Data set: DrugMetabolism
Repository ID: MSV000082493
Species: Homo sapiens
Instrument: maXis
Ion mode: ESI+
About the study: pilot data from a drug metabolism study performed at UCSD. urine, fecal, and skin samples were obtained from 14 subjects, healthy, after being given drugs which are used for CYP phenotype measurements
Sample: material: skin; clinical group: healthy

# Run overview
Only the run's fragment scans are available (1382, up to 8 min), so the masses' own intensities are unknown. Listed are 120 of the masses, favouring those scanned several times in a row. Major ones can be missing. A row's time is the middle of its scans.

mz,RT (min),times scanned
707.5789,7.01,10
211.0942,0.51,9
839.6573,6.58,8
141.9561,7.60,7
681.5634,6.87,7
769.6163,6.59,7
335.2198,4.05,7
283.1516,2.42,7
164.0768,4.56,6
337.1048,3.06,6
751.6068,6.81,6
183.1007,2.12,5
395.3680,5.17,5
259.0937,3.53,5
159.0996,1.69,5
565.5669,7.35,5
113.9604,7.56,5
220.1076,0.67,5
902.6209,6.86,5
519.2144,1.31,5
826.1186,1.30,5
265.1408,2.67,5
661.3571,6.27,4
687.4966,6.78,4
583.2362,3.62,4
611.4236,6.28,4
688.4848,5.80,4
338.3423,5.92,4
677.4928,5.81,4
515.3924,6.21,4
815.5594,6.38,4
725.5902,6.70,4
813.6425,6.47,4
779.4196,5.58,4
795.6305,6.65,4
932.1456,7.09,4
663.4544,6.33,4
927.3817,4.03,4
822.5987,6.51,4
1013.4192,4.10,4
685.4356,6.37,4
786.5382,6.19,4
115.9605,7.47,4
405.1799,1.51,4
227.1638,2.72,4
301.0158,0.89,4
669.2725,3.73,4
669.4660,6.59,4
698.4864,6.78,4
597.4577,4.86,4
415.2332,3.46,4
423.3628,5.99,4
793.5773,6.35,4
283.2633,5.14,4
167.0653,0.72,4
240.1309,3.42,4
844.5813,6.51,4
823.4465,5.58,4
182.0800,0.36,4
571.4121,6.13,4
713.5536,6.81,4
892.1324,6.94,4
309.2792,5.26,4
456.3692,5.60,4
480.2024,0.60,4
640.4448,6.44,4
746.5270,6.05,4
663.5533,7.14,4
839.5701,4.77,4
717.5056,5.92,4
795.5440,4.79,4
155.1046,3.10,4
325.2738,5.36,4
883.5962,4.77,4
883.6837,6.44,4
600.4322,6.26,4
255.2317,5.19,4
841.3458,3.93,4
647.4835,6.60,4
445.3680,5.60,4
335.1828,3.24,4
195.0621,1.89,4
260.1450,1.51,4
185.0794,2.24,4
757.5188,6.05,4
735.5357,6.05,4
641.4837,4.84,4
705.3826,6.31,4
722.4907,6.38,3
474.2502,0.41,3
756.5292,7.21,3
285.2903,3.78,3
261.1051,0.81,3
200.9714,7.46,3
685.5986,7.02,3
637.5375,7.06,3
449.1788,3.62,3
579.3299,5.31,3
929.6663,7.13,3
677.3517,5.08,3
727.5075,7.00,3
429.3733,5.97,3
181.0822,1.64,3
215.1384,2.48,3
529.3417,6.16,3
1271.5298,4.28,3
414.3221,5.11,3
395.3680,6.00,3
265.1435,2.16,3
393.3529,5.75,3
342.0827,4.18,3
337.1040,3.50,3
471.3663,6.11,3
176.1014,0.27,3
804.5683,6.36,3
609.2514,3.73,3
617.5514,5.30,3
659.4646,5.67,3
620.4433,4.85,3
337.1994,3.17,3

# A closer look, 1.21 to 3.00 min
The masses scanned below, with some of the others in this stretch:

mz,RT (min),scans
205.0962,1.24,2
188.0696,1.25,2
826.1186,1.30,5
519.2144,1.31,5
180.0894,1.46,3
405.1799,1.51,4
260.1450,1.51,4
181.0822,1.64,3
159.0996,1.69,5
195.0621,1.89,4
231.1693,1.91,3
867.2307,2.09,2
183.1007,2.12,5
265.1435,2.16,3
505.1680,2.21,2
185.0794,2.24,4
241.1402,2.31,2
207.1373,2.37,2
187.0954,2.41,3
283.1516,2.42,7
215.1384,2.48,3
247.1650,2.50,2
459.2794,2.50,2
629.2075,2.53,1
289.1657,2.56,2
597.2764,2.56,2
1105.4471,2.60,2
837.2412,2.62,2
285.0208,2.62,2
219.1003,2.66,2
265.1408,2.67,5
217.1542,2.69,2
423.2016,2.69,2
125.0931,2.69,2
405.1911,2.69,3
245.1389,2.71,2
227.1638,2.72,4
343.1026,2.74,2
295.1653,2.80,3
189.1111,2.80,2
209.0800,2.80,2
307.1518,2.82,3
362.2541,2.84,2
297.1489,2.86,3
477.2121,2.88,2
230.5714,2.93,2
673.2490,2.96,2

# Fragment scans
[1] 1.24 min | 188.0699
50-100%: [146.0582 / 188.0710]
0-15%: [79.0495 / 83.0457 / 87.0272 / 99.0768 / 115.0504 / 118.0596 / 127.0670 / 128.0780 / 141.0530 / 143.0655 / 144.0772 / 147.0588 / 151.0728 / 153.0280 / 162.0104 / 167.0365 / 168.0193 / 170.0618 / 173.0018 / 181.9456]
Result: The ion is C11H10NO2+.
Peaks: m/z 188.0710 C11H10NO2+ precursor; m/z 146.0582 C9H8NO+

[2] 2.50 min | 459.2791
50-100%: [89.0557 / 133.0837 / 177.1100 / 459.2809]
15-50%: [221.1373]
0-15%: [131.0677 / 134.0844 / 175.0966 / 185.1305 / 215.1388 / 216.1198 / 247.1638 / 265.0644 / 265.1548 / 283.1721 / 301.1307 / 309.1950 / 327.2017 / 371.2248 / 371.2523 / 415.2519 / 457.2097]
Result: [M+H]+ of C20H42O11: decaethylene glycol, OCCOCCOCCOCCOCCOCCOCCOCCOCCOCCO. Likely class: Organooxygen compounds.
Peaks: m/z 459.2809 C20H43O11+ precursor; m/z 415.2519 C18H39O10+; m/z 371.2248 C16H35O9+ (*OCCOCCOCCOCCOCCOCCOCCOCCO); m/z 327.2017 C14H31O8+ (*OCCOCCOCCOCCOCCOCCOCCO); m/z 283.1721 C12H27O7+ (*OCCOCCOCCOCCOCCOCCO); m/z 221.1373 C10H21O5+ (*CCOCCOCCOCCOCCO); m/z 185.1305 C14H17+; m/z 177.1100 C8H17O4+ (*CCOCCOCCOCCO); m/z 175.0966 C8H15O4+; m/z 133.0837 C6H13O3+ (*CCOCCOCCO)
Candidates for C20H42O11 [M+H]+, with the chance of each: 90% decaethylene glycol, OCCOCCOCCOCCOCCOCCOCCOCCOCCOCCO; 10% none of these

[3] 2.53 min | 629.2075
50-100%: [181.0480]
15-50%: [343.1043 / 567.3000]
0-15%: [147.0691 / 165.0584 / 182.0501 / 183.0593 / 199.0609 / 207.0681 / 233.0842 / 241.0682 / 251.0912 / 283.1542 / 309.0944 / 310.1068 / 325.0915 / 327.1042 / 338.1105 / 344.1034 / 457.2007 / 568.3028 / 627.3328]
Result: Likely formula C28H36O16 ([M+H]+, ion C28H37O16+). Likely class: Tannins.
Peaks: m/z 343.1043 C15H19O9+; m/z 327.1042 C15H19O8+; m/z 325.0915 C15H17O8+; m/z 309.0944 C15H17O7+; m/z 251.0912 C13H15O5+; m/z 199.0609 C9H11O5+; m/z 181.0480 C9H9O4+

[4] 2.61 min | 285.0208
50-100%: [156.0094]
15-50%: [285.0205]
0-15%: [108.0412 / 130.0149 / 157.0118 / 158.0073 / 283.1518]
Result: [M+H]+ of C10H9ClN4O2S, probably Sulfachloropyridazine, Nc1ccc(S(=O)(=O)Nc2ccc(Cl)nn2)cc1. Likely class: Benzene and substituted derivatives.
Candidates for C10H9ClN4O2S [M+H]+, with the chance of each: 90% Sulfachloropyridazine, Nc1ccc(S(=O)(=O)Nc2ccc(Cl)nn2)cc1; 4% Sulfaclozine, Nc1ccc(S(=O)(=O)Nc2cncc(Cl)n2)cc1; 6% none of these

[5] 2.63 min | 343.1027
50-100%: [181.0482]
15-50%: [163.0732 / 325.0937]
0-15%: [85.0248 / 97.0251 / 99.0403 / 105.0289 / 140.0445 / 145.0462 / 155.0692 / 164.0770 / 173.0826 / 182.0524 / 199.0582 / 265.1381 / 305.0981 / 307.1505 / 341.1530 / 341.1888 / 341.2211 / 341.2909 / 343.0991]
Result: Tentatively COc1cc(C(=O)OCC2OC(O)C(O)C(O)C2O)cc(OC)c1O or a related isomer (C15H20O10, [M+H-H2O]+). This scan alone may not settle the call.
Peaks: m/z 343.0991 C15H19O9+ precursor; m/z 325.0937 C15H17O8+; m/z 199.0582 C9H11O5+; m/z 181.0482 C9H9O4+; m/z 163.0732 C10H11O2+; m/z 155.0692 C8H11O3+
Candidates for C15H20O10 [M+H-H2O]+, with the chance of each: 34% COc1cc(C(=O)OCC2OC(O)C(O)C(O)C2O)cc(OC)c1O; 5% Benzoic acid + 1O, 2MeO, O-Hex, COc1cc(C(=O)OC2OC(CO)C(O)C(O)C2O)cc(OC)c1O; 61% none of these

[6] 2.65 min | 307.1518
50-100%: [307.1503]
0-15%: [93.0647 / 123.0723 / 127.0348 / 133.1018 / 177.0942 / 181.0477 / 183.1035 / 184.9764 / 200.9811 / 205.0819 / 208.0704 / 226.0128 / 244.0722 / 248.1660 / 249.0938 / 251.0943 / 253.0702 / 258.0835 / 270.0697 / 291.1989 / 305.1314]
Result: Ion formula probably C17H23O5+. This scan alone may not settle the call.

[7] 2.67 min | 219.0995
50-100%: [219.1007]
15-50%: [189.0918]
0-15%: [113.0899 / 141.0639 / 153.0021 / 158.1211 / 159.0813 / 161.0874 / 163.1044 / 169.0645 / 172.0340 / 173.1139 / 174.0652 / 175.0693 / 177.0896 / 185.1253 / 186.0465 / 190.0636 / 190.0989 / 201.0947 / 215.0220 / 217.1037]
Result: The ion is C13H15O3+. This scan alone may not settle the call.

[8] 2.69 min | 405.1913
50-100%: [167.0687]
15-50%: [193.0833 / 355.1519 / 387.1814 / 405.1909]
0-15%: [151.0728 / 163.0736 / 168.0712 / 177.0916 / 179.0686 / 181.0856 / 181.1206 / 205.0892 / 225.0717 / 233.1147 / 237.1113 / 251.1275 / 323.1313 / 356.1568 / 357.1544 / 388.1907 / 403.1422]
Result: Likely formula C22H28O7 ([M+H]+, ion C22H29O7+).
Peaks: m/z 405.1909 C22H29O7+ precursor; m/z 387.1814 C22H27O6+; m/z 355.1519 C21H23O5+; m/z 193.0833 C11H13O3+; m/z 181.0856 C10H13O3+; m/z 179.0686 C10H11O3+; m/z 167.0687 C9H11O3+; m/z 163.0736 C10H11O2+
Candidates, with the chance of each: 8% 5,5'-Dimethoxysecoisolariciresinol, COc1cc(CC(CO)C(CO)Cc2cc(OC)c(O)c(OC)c2)cc(OC)c1O as [M+H-H2O]+; 7% COc1cc(CC2COCC2Cc2cc(OC)c(O)c(OC)c2)cc(OC)c1O as [M+H]+ (in silico); 4% COc1cc(CCC(=O)CC(O)CCc2cc(OC)c(O)c(OC)c2)ccc1O as [M+H]+; 4% COc1cc(CCC2CC(O)CC(c3cc(OC)c(O)c(OC)c3)O2)ccc1O as [M+H]+; 77% none of these

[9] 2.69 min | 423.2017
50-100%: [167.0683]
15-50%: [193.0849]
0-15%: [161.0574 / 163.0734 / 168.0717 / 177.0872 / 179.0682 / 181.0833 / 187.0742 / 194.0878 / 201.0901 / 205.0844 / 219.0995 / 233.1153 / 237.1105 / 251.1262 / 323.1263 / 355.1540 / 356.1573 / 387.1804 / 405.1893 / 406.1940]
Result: [M+H]+ of C22H30O8; best candidate, uncertain: 5,5'-Dimethoxysecoisolariciresinol, COc1cc(CC(CO)C(CO)Cc2cc(OC)c(O)c(OC)c2)cc(OC)c1O. Likely class: Dibenzylbutane lignans.
Peaks: m/z 405.1893 C22H29O7+; m/z 387.1804 C22H27O6+; m/z 355.1540 C21H23O5+; m/z 237.1105 C13H17O4+; m/z 233.1153 C14H17O3+; m/z 193.0849 C11H13O3+; m/z 181.0833 C10H13O3+; m/z 167.0683 C9H11O3+; m/z 163.0734 C10H11O2+
Candidates for C22H30O8 [M+H]+, with the chance of each: 58% 5,5'-Dimethoxysecoisolariciresinol, COc1cc(CC(CO)C(CO)Cc2cc(OC)c(O)c(OC)c2)cc(OC)c1O; 42% none of these

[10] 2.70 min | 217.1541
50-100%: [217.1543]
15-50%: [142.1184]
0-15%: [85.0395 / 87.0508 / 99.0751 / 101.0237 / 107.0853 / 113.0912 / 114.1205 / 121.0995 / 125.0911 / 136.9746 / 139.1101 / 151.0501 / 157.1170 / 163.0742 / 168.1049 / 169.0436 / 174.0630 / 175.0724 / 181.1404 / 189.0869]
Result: Ion formula probably C10H21N2O3+. This scan alone may not settle the call.

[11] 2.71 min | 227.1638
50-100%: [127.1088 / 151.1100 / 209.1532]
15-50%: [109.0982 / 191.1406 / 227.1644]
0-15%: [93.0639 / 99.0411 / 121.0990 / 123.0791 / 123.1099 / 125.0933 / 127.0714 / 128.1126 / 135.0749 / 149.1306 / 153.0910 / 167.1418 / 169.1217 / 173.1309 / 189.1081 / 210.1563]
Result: Likely formula C13H22O3 ([M+H]+, ion C13H23O3+).
Peaks: m/z 227.1644 C13H23O3+ precursor; m/z 209.1532 C13H21O2+; m/z 191.1406 C13H19O+; m/z 173.1309 C13H17+; m/z 169.1217 C10H17O2+; m/z 167.1418 C11H19O+; m/z 153.0910 C9H13O2+; m/z 151.1100 C10H15O+; m/z 149.1306 C11H17+; m/z 123.0791 C8H11O+; m/z 121.0990 C9H13+
Candidates for C13H22O3 [M+H]+, with the chance of each: 19% 6,6-dimethyl-2,5,10-undecanetrione, CC(=O)CCCC(C)(C)C(=O)CCC(C)=O; 81% none of these

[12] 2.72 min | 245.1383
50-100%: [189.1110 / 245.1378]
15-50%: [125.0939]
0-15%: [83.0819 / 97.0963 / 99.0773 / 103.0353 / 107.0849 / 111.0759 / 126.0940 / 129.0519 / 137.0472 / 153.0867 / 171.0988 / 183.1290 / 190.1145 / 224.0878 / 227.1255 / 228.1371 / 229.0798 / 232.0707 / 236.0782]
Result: Ion formula probably C12H21O5+. This scan alone may not settle the call.
Peaks: m/z 245.1378 C12H21O5+ precursor; m/z 227.1255 C12H19O4+; m/z 189.1110 C9H17O4+; m/z 125.0939 C8H13O+; m/z 107.0849 C8H11+

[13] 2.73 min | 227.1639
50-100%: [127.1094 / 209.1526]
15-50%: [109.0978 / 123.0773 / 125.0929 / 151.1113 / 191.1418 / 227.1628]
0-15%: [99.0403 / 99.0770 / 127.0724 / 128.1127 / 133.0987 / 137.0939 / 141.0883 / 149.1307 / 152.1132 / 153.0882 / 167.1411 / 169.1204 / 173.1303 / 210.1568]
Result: Likely formula C13H22O3 ([M+H]+, ion C13H23O3+). This scan alone may not settle the call.
Peaks: m/z 227.1628 C13H23O3+ precursor; m/z 209.1526 C13H21O2+; m/z 191.1418 C13H19O+; m/z 173.1303 C13H17+; m/z 169.1204 C10H17O2+; m/z 167.1411 C11H19O+; m/z 151.1113 C10H15O+; m/z 149.1307 C11H17+; m/z 137.0939 C9H13O+

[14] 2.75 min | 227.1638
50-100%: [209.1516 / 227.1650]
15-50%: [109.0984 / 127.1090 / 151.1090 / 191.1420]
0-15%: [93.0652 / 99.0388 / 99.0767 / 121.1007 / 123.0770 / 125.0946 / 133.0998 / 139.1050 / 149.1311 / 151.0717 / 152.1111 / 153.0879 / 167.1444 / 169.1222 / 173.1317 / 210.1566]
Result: Likely formula C13H22O3 ([M+H]+, ion C13H23O3+). This scan alone may not settle the call.
Peaks: m/z 227.1650 C13H23O3+ precursor; m/z 209.1516 C13H21O2+; m/z 191.1420 C13H19O+; m/z 173.1317 C13H17+; m/z 169.1222 C10H17O2+; m/z 149.1311 C11H17+; m/z 133.0998 C10H13+; m/z 125.0946 C8H13O+

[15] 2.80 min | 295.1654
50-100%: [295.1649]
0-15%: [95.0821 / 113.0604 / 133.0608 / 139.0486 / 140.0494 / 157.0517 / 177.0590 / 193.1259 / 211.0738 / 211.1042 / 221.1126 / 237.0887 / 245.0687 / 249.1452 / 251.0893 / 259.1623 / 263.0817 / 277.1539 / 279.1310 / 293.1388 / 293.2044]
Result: The ion is C15H23N2O4+. This scan alone may not settle the call.

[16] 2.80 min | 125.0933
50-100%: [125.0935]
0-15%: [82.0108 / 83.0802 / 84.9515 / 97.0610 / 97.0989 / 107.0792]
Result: Ion formula probably C6H14NaO+. This scan alone may not settle the call.

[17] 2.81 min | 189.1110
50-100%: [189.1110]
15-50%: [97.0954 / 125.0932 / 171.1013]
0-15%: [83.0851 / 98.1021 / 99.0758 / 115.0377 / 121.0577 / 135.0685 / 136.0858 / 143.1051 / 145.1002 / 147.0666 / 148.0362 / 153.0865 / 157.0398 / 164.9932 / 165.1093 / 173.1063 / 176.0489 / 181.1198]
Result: [M+H]+ of C9H16O4; best candidate, uncertain: Azelaic acid, O=C(O)CCCCCCCC(=O)O.

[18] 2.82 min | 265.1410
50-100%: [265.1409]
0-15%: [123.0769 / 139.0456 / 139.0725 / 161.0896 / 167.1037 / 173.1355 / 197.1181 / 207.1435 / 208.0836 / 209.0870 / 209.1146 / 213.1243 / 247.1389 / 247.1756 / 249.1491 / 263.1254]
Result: The ion is C15H21O4+. This scan alone may not settle the call.

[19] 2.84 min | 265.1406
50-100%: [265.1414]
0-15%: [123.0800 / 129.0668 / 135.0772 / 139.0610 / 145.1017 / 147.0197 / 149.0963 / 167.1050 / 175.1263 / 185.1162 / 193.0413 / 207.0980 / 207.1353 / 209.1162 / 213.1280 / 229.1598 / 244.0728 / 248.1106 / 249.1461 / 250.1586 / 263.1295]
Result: Likely formula C15H20O4 ([M+H]+, ion C15H21O4+). This scan alone may not settle the call.
Peaks: m/z 265.1414 C15H21O4+ precursor; m/z 209.1162 C12H17O3+; m/z 207.1353 C13H19O2+; m/z 185.1162 C10H17O3+; m/z 167.1050 C10H15O2+; m/z 149.0963 C10H13O+; m/z 145.1017 C11H13+; m/z 123.0800 C8H11O+
Candidates for C15H20O4 [M+H]+, with the chance of each: 32% Gamma-CEHC, Cc1c(O)cc2c(c1C)OC(C)(CCC(=O)O)CC2; 14% Cc1cc(O)c(C)c2c1OC(C)(CCC(=O)O)CC2; 54% none of these

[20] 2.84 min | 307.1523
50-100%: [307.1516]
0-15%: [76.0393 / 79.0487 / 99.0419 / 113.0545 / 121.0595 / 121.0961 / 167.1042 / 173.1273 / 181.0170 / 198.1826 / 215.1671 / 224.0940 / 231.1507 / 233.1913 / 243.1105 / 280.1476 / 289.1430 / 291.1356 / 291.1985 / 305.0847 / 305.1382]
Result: Ion formula probably C15H24NaO5+. This scan alone may not settle the call.

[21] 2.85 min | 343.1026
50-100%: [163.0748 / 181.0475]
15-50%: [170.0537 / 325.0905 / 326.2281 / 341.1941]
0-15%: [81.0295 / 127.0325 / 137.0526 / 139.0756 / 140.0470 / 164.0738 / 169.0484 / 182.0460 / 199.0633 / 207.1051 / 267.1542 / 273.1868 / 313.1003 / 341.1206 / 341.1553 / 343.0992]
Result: Ion formula probably C15H19O9+. This scan alone may not settle the call.
Peaks: m/z 343.0992 C15H19O9+ precursor; m/z 325.0905 C15H17O8+; m/z 181.0475 C9H9O4+; m/z 169.0484 C8H9O4+; m/z 163.0748 C10H11O2+; m/z 139.0756 C8H11O2+

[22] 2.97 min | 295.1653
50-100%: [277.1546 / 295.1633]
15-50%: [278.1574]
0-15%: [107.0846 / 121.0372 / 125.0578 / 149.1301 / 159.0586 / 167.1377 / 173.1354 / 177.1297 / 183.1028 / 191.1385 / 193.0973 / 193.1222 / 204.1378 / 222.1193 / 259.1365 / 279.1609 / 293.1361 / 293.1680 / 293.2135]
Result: Ion formula probably C15H23N2O4+. This scan alone may not settle the call.
Peaks: m/z 295.1633 C15H23N2O4+ precursor; m/z 277.1546 C15H21N2O3+; m/z 204.1378 C13H18NO+; m/z 125.0578 C7H9O2+

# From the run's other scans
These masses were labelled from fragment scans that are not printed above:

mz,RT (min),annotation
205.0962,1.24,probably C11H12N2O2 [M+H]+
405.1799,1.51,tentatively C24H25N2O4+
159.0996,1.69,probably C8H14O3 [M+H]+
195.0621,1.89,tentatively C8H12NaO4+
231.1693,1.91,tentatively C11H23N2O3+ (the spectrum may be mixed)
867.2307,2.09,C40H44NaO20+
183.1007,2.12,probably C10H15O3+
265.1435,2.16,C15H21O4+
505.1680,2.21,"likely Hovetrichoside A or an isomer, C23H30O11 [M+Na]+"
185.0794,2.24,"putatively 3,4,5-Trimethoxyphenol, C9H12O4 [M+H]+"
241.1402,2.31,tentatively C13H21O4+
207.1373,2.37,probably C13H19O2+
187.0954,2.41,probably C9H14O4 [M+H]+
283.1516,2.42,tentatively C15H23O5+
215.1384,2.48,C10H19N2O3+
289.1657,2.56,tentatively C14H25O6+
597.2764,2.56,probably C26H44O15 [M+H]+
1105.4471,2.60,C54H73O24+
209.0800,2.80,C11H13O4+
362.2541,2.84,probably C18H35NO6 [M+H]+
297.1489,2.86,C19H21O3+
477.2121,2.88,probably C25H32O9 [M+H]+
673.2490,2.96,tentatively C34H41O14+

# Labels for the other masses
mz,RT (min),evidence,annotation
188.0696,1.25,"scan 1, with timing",probably [M+H-NH3]+ of the molecule that gives 205.0962 (C11H12N2O2)
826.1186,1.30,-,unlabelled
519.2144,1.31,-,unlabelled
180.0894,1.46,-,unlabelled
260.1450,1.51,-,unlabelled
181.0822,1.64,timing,probably [M+Na]+ of the molecule that gives 159.0996 (C8H14O3)
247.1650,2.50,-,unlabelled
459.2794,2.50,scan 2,"decaethylene glycol, C20H42O11 [M+H]+, usually a lab contaminant"
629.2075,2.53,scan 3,probably C28H36O16 [M+H]+
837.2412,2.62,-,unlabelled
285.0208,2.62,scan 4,"likely Sulfachloropyridazine, C10H9ClN4O2S [M+H]+, often an added standard"
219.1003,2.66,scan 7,probably C13H15O3+
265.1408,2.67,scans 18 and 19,probably C15H20O4 [M+H]+
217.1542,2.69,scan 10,tentatively C10H21N2O3+
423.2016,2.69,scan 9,"tentatively 5,5'-Dimethoxysecoisolariciresinol, C22H30O8 [M+H]+"
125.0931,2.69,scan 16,tentatively C6H14NaO+
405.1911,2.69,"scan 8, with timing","probably [M+H-H2O]+ of the molecule that gives 423.2016 (tentatively 5,5'-Dimethoxysecoisolariciresinol)"
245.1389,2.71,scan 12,tentatively C12H21O5+
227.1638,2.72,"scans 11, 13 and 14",probably C13H22O3 [M+H]+
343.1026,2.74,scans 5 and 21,"tentatively COc1cc(C(=O)OCC2OC(O)C(O)C(O)C2O)cc(OC)c1O or an isomer, C15H20O10 [M+H-H2O]+"
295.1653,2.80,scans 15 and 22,probably C15H23N2O4+
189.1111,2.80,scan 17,"tentatively Azelaic acid, C9H16O4 [M+H]+"
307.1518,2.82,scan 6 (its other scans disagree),tentatively C17H23O5+
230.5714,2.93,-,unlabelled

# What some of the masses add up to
- At 1.24 min, 2 masses probably come from one molecule, C11H12N2O2: 205.0962 [M+H]+ and 188.0696 [M+H-NH3]+.
- At 1.69 min, 2 masses probably come from one molecule, C8H14O3: 159.0996 [M+H]+ and 181.0822 [M+Na]+.
- At 2.69 min, 2 masses probably come from one molecule, tentatively 5,5'-Dimethoxysecoisolariciresinol (C22H30O8): 423.2016 [M+H]+ and 405.1911 [M+H-H2O]+.